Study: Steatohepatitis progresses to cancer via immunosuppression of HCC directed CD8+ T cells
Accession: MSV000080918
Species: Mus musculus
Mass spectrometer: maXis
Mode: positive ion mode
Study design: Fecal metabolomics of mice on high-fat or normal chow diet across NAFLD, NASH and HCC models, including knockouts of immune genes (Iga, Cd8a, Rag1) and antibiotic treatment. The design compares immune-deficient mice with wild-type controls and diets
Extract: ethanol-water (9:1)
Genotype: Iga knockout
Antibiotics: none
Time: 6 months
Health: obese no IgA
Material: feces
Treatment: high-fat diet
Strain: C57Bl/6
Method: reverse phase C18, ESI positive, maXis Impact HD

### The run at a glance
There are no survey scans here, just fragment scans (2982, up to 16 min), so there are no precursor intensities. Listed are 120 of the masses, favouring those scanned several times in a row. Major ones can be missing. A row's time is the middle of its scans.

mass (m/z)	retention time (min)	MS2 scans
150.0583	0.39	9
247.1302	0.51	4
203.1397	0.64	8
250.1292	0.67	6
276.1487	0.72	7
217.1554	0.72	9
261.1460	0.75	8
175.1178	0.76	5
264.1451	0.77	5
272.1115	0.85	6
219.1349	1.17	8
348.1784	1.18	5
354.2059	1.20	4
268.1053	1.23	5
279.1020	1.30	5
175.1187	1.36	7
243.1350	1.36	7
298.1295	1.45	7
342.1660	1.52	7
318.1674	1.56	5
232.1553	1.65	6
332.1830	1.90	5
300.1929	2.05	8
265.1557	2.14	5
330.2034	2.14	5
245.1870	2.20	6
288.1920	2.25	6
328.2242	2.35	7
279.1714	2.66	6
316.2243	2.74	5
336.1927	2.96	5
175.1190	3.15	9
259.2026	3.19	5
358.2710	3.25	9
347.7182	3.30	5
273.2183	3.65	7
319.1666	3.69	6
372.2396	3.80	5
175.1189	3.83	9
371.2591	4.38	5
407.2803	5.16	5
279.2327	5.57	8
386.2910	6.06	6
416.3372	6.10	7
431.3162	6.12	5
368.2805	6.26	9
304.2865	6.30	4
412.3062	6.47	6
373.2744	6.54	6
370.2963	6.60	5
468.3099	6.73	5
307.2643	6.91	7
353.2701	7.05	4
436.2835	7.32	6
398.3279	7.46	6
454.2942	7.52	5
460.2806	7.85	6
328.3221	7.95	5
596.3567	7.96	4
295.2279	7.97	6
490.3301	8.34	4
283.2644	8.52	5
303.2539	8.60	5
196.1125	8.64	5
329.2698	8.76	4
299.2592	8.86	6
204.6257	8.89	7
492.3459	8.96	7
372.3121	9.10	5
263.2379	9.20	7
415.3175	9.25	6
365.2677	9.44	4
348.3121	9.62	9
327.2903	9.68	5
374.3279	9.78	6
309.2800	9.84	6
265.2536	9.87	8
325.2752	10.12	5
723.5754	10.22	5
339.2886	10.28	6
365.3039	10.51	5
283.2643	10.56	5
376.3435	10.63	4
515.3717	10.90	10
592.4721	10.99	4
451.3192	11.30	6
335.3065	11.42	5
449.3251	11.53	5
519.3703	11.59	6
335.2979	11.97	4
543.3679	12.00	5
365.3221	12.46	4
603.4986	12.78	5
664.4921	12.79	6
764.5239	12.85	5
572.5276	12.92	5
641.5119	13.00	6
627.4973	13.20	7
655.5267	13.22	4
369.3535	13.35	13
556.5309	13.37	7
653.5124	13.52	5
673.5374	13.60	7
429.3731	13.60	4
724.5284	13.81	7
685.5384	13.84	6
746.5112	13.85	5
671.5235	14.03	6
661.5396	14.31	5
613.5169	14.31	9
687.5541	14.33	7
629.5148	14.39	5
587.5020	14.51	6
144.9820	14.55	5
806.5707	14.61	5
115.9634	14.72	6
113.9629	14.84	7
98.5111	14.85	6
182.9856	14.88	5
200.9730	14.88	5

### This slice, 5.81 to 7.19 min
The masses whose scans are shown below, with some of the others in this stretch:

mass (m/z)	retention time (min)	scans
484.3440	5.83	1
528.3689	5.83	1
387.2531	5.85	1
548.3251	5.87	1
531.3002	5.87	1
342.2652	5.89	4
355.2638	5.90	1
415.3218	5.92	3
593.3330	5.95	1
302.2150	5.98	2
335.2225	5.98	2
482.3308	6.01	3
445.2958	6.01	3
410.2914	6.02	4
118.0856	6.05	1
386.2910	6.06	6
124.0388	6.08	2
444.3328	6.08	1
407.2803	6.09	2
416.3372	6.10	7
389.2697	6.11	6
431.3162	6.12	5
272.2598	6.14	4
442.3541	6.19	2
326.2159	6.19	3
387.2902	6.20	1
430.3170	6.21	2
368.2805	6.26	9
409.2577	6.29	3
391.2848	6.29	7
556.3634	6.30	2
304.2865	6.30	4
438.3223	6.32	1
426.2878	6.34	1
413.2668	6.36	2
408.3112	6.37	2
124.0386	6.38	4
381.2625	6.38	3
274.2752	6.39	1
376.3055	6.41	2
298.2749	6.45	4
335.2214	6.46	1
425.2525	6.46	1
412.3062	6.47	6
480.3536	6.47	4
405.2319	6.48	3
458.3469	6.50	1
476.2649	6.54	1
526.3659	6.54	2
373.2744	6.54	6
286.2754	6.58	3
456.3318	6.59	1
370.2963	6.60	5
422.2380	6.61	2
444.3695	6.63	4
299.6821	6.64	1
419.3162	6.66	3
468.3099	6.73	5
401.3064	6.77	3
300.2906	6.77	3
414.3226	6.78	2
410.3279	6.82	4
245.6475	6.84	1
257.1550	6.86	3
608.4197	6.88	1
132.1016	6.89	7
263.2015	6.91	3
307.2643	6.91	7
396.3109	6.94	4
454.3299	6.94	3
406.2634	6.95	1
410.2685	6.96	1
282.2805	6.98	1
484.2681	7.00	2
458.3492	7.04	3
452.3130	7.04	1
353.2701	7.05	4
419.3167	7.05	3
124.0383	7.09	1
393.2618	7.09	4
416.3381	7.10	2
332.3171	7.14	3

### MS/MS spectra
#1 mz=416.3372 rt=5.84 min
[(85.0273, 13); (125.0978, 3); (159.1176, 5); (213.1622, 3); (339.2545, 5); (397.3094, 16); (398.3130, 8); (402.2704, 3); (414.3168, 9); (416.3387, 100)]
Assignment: Level 3: CAR 16:0;O | C23H45NO5 | [M+H]+. The places of the oxygens and of any double bond are not determined.
Peaks: 159.1176 C12H15+ | 213.1622 C16H21+ | 339.2545 C20H35O4+ | 416.3387 C23H46NO5+ (precursor)

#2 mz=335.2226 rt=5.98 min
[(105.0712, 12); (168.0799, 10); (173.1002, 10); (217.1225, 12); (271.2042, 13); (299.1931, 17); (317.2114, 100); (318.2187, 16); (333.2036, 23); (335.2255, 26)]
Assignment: Ion formula C20H31O4+; adduct and structure open. Estimated probability 1.00.
Peaks: 217.1225 C14H17O2+ loss of C6H14O2 | 271.2042 C19H27O+ loss of CH2O2 + H2O | 317.2114 C20H29O3+ loss of H2O | 318.2187 C20H30O3+•

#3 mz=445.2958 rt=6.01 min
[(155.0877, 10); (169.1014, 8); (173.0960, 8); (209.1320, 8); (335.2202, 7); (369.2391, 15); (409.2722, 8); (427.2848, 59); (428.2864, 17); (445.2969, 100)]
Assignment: Ion formula C27H41O5+; adduct and structure open. Estimated probability 0.94.
Peaks: 169.1014 C13H13+ | 173.0960 C12H13O+ | 209.1320 C16H17+ | 335.2202 C20H31O4+ loss of C7H10O | 409.2722 C27H37O3+ loss of 2 H2O | 427.2848 C27H39O4+ loss of H2O | 445.2969 C27H41O5+ (precursor)

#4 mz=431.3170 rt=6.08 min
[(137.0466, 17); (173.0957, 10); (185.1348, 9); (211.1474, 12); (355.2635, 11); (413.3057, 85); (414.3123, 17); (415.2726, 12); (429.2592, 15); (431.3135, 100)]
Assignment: Ion formula C27H43O4+; adduct and structure open. Estimated probability 0.96.
Peaks: 173.0957 C12H13O+ | 211.1474 C16H19+ | 355.2635 C24H35O2+ loss of C3H8O2 | 413.3057 C27H41O3+ loss of H2O | 414.3123 C27H42O3+• | 431.3135 C27H43O4+ (precursor)

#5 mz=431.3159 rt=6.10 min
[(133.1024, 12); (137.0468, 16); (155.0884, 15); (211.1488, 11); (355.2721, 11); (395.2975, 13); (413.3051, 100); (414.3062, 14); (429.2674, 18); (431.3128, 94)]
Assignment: Ion formula C27H43O4+; adduct and structure open. Estimated probability 0.92.
Peaks: 211.1488 C16H19+ | 413.3051 C27H41O3+ loss of H2O | 431.3128 C27H43O4+ (precursor)

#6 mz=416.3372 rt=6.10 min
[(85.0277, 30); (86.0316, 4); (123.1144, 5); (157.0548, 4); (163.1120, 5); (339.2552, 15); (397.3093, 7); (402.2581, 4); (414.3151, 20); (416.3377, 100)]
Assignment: Ion formula probably C23H46NO5+.

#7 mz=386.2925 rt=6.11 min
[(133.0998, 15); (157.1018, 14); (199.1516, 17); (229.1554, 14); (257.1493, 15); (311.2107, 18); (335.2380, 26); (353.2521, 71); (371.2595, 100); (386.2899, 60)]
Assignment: Ion formula probably C21H40NO5+. This scan alone may not settle the call. Much of the strong signal is not assigned to this ion.

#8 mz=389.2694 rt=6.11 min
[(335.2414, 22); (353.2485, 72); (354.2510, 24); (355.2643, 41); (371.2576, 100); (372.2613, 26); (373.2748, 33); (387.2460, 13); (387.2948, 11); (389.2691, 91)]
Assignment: Ion formula C24H37O4+; adduct and structure open. Estimated probability 1.00. Class: Steroids and steroid derivatives.
Peaks: 353.2485 C24H33O2+ loss of 2 H2O | 371.2576 C24H35O3+ loss of H2O | 389.2691 C24H37O4+ (precursor)

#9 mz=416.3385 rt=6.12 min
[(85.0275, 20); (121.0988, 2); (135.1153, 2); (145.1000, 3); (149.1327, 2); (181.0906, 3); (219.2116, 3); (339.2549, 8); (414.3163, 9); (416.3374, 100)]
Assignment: Tentatively the lipid CAR 16:0;O (C23H45NO5, [M+H]+).

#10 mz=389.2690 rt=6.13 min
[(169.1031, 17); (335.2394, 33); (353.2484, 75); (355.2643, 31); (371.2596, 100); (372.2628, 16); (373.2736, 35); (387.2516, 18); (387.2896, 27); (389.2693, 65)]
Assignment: Ion formula C24H37O4+; adduct and structure open. This scan alone may not settle the call.

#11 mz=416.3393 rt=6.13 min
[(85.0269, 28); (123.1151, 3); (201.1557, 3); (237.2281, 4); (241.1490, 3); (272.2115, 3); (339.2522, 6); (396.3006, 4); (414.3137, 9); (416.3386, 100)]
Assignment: Ion formula probably C23H46NO5+. This scan alone may not settle the call.

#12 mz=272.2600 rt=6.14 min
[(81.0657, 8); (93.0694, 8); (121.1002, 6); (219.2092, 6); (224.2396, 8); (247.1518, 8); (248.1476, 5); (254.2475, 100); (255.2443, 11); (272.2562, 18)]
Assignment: Ion formula C16H34NO2+; adduct and structure open. Estimated probability 0.91.
Peaks: 93.0694 C7H9+ | 121.1002 C9H13+ | 219.2092 C16H27+ loss of 2 H2O + NH3 | 254.2475 C16H32NO+ loss of H2O | 272.2562 C16H34NO2+ (precursor)

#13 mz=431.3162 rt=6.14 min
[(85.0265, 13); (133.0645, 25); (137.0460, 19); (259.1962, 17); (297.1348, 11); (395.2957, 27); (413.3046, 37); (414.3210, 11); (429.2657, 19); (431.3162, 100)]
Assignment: Precursor loses H2O to 413.3046.

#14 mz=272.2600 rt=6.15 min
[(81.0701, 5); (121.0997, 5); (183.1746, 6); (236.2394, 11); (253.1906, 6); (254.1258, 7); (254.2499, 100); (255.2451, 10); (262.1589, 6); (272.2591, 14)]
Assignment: Ion formula probably C16H34NO2+.

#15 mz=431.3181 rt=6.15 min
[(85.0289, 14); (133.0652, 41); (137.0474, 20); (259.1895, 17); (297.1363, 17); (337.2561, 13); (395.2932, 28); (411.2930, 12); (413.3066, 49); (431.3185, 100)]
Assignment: Precursor loses H2O to 413.3066. Low-mass fragments fit 85.0289 C4H5O2+.

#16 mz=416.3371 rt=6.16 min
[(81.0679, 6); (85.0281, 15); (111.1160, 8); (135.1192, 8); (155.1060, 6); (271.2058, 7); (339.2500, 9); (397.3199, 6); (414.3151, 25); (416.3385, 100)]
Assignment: Lipid: CAR 16:0;O (C23H45NO5, [M+H]+).
Peaks: 85.0281 C4H5O2+ | 111.1160 C8H15+ | 155.1060 C9H15O2+ | 416.3385 C23H46NO5+ (precursor)

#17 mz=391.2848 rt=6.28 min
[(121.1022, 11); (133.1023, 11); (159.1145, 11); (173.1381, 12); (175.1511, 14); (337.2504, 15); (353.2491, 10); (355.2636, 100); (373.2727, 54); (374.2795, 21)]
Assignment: Ion formula C24H39O4+; adduct and structure open. Estimated probability 1.00. Class: Steroids and steroid derivatives.
Peaks: 337.2504 C24H33O+ loss of 3 H2O | 355.2636 C24H35O2+ loss of 2 H2O | 373.2727 C24H37O3+ loss of H2O | 374.2795 C24H38O3+•

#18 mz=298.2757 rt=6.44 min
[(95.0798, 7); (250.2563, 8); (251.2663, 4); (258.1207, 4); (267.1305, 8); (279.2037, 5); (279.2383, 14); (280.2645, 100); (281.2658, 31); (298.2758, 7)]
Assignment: Ion formula C18H36NO2+; adduct and structure open. Estimated probability 0.97.
Peaks: 280.2645 C18H34NO+ loss of H2O | 298.2758 C18H36NO2+ (precursor)

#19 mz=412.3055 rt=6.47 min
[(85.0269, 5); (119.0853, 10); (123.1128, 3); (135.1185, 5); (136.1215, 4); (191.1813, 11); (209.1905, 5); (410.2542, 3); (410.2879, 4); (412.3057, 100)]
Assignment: acylcarnitine; CAR 16:2;O; C23H41NO5; [M+H]+. The places of the oxygens and of any double bond are not determined.
Peaks: 119.0853 C9H11+ | 209.1905 C14H25O+ | 412.3057 C23H42NO5+ (precursor)

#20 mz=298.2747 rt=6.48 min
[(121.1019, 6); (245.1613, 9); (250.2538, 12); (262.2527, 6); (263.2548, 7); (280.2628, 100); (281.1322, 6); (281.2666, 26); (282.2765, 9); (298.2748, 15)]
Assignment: Likely formula C18H35NO2 ([M+H]+, ion C18H36NO2+). Estimated probability 0.90.
Peaks: 121.1019 C9H13+ | 250.2538 C17H32N+ loss of CH4O2 | 262.2527 C18H32N+ loss of 2 H2O | 280.2628 C18H34NO+ loss of H2O | 298.2748 C18H36NO2+ (precursor)

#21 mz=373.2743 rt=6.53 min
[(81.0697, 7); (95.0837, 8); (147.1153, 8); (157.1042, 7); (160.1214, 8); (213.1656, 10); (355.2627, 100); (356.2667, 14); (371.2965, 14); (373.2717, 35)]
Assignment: Ion formula C24H37O3+; adduct and structure open. Estimated probability 1.00. Class: Steroids and steroid derivatives.
Peaks: 81.0697 C6H9+ | 355.2627 C24H35O2+ loss of H2O | 373.2717 C24H37O3+ (precursor)

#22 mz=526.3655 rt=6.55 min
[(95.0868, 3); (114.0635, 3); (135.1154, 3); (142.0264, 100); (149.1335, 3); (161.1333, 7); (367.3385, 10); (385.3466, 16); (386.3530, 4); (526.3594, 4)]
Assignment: C29H53NO5P+ fits the precursor's mass; [M+H]+ of C29H52NO5P. Structure not assigned.
Peaks: 142.0264 C2H9NO4P+ | 161.1333 C12H17+ | 385.3466 C27H45O+ loss of C2H8NO4P | 526.3594 C29H53NO5P+ (precursor)

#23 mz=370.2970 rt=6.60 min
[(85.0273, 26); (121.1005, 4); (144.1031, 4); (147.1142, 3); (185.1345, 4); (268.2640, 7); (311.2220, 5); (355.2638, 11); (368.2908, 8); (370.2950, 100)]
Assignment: [M+H]+ of CAR 14:1, C21H39NO4 (rule-based lipid annotation).
Peaks: 121.1005 C9H13+ | 268.2640 C17H34NO+ loss of C4H6O3 | 311.2220 C18H31O4+ loss of C3H9N | 370.2950 C21H40NO4+ (precursor)

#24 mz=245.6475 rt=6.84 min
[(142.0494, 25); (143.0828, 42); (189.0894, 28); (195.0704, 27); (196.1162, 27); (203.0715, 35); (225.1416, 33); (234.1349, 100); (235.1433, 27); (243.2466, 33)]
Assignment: Not annotated.

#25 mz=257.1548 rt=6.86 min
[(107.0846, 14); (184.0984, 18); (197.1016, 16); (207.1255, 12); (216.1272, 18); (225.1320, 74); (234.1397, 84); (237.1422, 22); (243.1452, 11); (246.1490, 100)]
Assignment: Low-mass fragments fit 107.0846 C8H11+.

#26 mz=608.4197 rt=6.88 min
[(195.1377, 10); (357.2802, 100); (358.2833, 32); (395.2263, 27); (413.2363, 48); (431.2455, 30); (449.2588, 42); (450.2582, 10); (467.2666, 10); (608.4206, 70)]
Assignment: Not annotated.

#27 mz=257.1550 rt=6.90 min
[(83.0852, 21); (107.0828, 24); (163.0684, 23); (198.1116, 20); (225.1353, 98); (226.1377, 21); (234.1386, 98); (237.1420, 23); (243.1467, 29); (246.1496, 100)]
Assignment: Low-mass fragments fit 83.0852 C6H11+.

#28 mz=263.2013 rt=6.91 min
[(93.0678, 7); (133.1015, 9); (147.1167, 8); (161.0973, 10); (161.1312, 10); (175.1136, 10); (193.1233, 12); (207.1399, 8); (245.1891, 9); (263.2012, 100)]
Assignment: Ion formula C17H27O2+; adduct and structure open.

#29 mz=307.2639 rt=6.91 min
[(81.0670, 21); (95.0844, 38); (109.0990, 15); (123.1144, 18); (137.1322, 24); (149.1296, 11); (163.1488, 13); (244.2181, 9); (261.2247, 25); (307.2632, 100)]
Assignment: Likely the lipid FA 18:3 ethyl ester (C20H34O2, [M+H]+).

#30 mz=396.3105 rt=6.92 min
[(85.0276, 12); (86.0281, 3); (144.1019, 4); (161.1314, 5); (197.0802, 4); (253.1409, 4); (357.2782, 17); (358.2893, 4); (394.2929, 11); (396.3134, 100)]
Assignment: Low-mass fragments fit 85.0276 C4H5O2+.

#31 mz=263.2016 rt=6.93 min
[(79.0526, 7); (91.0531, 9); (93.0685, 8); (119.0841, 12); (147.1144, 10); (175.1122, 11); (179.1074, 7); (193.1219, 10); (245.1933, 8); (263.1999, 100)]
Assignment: Ion formula C17H27O2+; adduct and structure open.

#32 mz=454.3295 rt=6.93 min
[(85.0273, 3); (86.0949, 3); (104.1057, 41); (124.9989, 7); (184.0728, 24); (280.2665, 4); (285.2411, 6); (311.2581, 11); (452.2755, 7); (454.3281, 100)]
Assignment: Ion formula C22H49NO6P+; adduct and structure open. This scan alone may not settle the call.

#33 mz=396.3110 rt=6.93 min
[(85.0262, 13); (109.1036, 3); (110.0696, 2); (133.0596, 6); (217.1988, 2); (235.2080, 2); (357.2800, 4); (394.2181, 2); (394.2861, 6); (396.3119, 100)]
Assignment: Ion formula probably C23H42NO4+.

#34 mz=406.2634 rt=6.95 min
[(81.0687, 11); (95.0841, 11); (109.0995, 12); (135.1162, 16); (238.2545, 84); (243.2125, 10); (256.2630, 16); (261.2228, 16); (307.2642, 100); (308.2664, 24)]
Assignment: Ion formula probably C20H40NO5S+. This scan alone may not settle the call. Estimated probability 0.69.
Peaks: 135.1162 C10H15+ | 243.2125 C15H31S+ loss of C5H9NO5 | 256.2630 C16H34NO+ loss of C4H6O4S | 261.2228 C15H33OS+ loss of C5H7NO4 | 307.2642 C20H35O2+

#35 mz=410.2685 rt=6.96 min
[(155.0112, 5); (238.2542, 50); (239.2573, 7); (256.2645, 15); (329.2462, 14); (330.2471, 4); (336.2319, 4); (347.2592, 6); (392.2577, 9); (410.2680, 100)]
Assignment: Ion formula C19H41NO6P+; adduct and structure open.

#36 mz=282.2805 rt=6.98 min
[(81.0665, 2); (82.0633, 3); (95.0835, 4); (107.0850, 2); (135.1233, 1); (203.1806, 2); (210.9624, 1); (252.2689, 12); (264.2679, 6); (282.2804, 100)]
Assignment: Ion formula C18H36NO+; adduct and structure open. Estimated probability 0.99.
Peaks: 107.0850 C8H11+ | 252.2689 C17H34N+ loss of CH2O | 264.2679 C18H34N+ loss of H2O | 282.2804 C18H36NO+ (precursor)

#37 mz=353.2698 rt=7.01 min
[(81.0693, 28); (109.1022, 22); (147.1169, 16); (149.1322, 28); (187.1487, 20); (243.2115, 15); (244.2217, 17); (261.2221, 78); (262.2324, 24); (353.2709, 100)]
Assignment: Tentative formulas, best first: C21H37O4+ 0.90. If right, neutral C21H36O4, [M+H]+. If C21H37O4+: peaks explained: 261.2221 C18H29O+, 243.2115 C18H27+, 187.1487 C14H19+, 149.1322 C11H17+, 147.1169 C11H15+, 81.0693 C6H9+.

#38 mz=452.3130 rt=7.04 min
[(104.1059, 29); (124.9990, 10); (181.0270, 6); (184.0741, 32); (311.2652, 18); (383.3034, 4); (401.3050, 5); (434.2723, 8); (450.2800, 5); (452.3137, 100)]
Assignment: Likely the lipid LPC O-14:1 (C22H46NO6P, [M+H]+). Estimated probability 0.75.
Peaks: 104.1059 C5H14NO+ | 124.9990 C2H6O4P+ | 184.0741 C5H15NO4P+ | 452.3137 C22H47NO6P+ (precursor)

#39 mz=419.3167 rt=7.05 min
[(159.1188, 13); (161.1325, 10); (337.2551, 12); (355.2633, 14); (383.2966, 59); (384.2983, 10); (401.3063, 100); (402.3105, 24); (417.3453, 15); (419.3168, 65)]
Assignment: Likely formula C26H42O4 ([M+H]+, ion C26H43O4+). Estimated probability 0.89. Class: Steroids and steroid derivatives.
Peaks: 161.1325 C12H17+ | 355.2633 C24H35O2+ | 401.3063 C26H41O3+ loss of H2O | 419.3168 C26H43O4+ (precursor)

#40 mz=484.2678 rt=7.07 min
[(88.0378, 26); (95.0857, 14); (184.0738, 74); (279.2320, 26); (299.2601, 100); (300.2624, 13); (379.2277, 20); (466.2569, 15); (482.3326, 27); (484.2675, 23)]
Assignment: Ion formula probably C21H43NO9P+. This scan alone may not settle the call.

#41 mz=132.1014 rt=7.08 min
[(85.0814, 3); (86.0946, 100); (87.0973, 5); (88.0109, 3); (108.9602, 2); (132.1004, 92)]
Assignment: Ion formula C6H14NO2+; adduct and structure open.

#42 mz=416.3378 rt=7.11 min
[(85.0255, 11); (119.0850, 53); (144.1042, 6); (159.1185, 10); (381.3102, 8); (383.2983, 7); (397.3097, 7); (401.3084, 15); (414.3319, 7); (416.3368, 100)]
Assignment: Ion formula probably C23H46NO5+. This scan alone may not settle the call.

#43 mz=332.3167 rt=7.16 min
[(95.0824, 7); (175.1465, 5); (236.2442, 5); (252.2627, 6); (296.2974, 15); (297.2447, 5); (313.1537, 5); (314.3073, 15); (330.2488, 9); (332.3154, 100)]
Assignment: Ion formula probably C19H42NO3+. This scan alone may not settle the call.

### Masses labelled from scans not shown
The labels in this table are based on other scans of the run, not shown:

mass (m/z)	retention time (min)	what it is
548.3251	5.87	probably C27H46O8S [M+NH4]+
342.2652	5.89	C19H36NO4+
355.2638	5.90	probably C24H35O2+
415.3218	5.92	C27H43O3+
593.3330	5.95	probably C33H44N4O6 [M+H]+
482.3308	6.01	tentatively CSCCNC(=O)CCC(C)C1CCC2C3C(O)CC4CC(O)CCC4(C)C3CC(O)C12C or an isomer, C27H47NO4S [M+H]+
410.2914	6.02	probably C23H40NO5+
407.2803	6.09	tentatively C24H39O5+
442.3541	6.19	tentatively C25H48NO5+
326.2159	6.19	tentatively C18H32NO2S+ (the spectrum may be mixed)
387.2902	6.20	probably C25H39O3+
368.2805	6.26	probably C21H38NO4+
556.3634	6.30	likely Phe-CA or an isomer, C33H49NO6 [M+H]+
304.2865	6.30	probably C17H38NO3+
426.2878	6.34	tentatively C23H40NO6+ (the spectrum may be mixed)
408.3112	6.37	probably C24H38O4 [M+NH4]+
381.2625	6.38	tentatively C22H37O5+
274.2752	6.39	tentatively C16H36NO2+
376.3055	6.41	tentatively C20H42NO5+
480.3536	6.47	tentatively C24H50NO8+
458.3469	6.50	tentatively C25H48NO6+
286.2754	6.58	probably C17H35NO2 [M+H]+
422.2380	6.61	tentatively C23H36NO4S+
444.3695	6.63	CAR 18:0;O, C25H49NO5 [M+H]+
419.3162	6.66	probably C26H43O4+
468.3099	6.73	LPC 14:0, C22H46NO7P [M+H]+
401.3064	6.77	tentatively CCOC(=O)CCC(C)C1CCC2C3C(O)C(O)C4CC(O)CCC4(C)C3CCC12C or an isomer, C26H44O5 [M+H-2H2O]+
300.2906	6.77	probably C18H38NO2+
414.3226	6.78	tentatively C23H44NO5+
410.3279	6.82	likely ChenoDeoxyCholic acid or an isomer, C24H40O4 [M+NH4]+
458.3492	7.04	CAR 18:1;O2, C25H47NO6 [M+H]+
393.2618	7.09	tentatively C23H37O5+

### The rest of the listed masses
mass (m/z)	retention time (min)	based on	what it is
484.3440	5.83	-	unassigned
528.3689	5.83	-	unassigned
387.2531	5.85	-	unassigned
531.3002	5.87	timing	probably [M+H]+ of the molecule that gives 548.3251 (C27H46O8S)
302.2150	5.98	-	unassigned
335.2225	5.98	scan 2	C20H31O4+
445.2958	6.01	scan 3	C27H41O5+
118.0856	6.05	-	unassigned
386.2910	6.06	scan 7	tentatively C21H40NO5+ (the spectrum may be mixed)
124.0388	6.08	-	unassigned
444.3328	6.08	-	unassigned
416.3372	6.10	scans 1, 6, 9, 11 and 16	CAR 16:0;O, C23H45NO5 [M+H]+
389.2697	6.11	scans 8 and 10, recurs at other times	C24H37O4+ (perhaps background, or a peak's tail)
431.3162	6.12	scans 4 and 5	C27H43O4+
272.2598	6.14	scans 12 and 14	C16H34NO2+
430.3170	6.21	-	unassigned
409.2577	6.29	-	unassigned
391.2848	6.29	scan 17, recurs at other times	C24H39O4+ (perhaps background, or a peak's tail)
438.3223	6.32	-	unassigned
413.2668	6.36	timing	probably [M+Na]+ of the molecule that gives 408.3112 (C24H38O4)
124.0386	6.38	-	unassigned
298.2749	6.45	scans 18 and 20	probably C18H35NO2 [M+H]+
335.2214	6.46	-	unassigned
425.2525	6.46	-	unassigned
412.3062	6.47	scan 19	CAR 16:2;O, C23H41NO5 [M+H]+
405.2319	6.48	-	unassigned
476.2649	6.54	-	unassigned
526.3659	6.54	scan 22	probably C29H52NO5P [M+H]+
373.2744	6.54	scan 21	C24H37O3+
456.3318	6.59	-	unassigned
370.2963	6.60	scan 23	CAR 14:1, C21H39NO4 [M+H]+
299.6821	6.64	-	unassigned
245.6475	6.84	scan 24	unassigned
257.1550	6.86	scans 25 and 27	unassigned
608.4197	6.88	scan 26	unassigned
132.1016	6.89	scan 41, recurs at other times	probably C6H14NO2+ (perhaps background, or a peak's tail)
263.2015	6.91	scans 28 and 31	probably C17H27O2+
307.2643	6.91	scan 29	likely FA 18:3 ethyl ester, C20H34O2 [M+H]+
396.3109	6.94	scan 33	tentatively C23H42NO4+
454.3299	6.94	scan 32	probably C22H49NO6P+
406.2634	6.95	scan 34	tentatively C20H40NO5S+
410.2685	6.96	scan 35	probably C19H41NO6P+
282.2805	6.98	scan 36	C18H36NO+
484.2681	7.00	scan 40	tentatively C21H43NO9P+
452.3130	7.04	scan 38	likely LPC O-14:1, C22H46NO6P [M+H]+
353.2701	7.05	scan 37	unassigned
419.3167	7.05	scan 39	probably C26H42O4 [M+H]+
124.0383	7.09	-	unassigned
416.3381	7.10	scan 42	tentatively C23H46NO5+
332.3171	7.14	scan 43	tentatively C19H42NO3+

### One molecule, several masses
- At 5.87 min, 2 masses probably come from one molecule, C27H46O8S: 548.3251 [M+NH4]+ and 531.3002 [M+H]+.
- At 6.37 min, 2 masses probably come from one molecule, C24H38O4: 408.3112 [M+NH4]+ and 413.2668 [M+Na]+.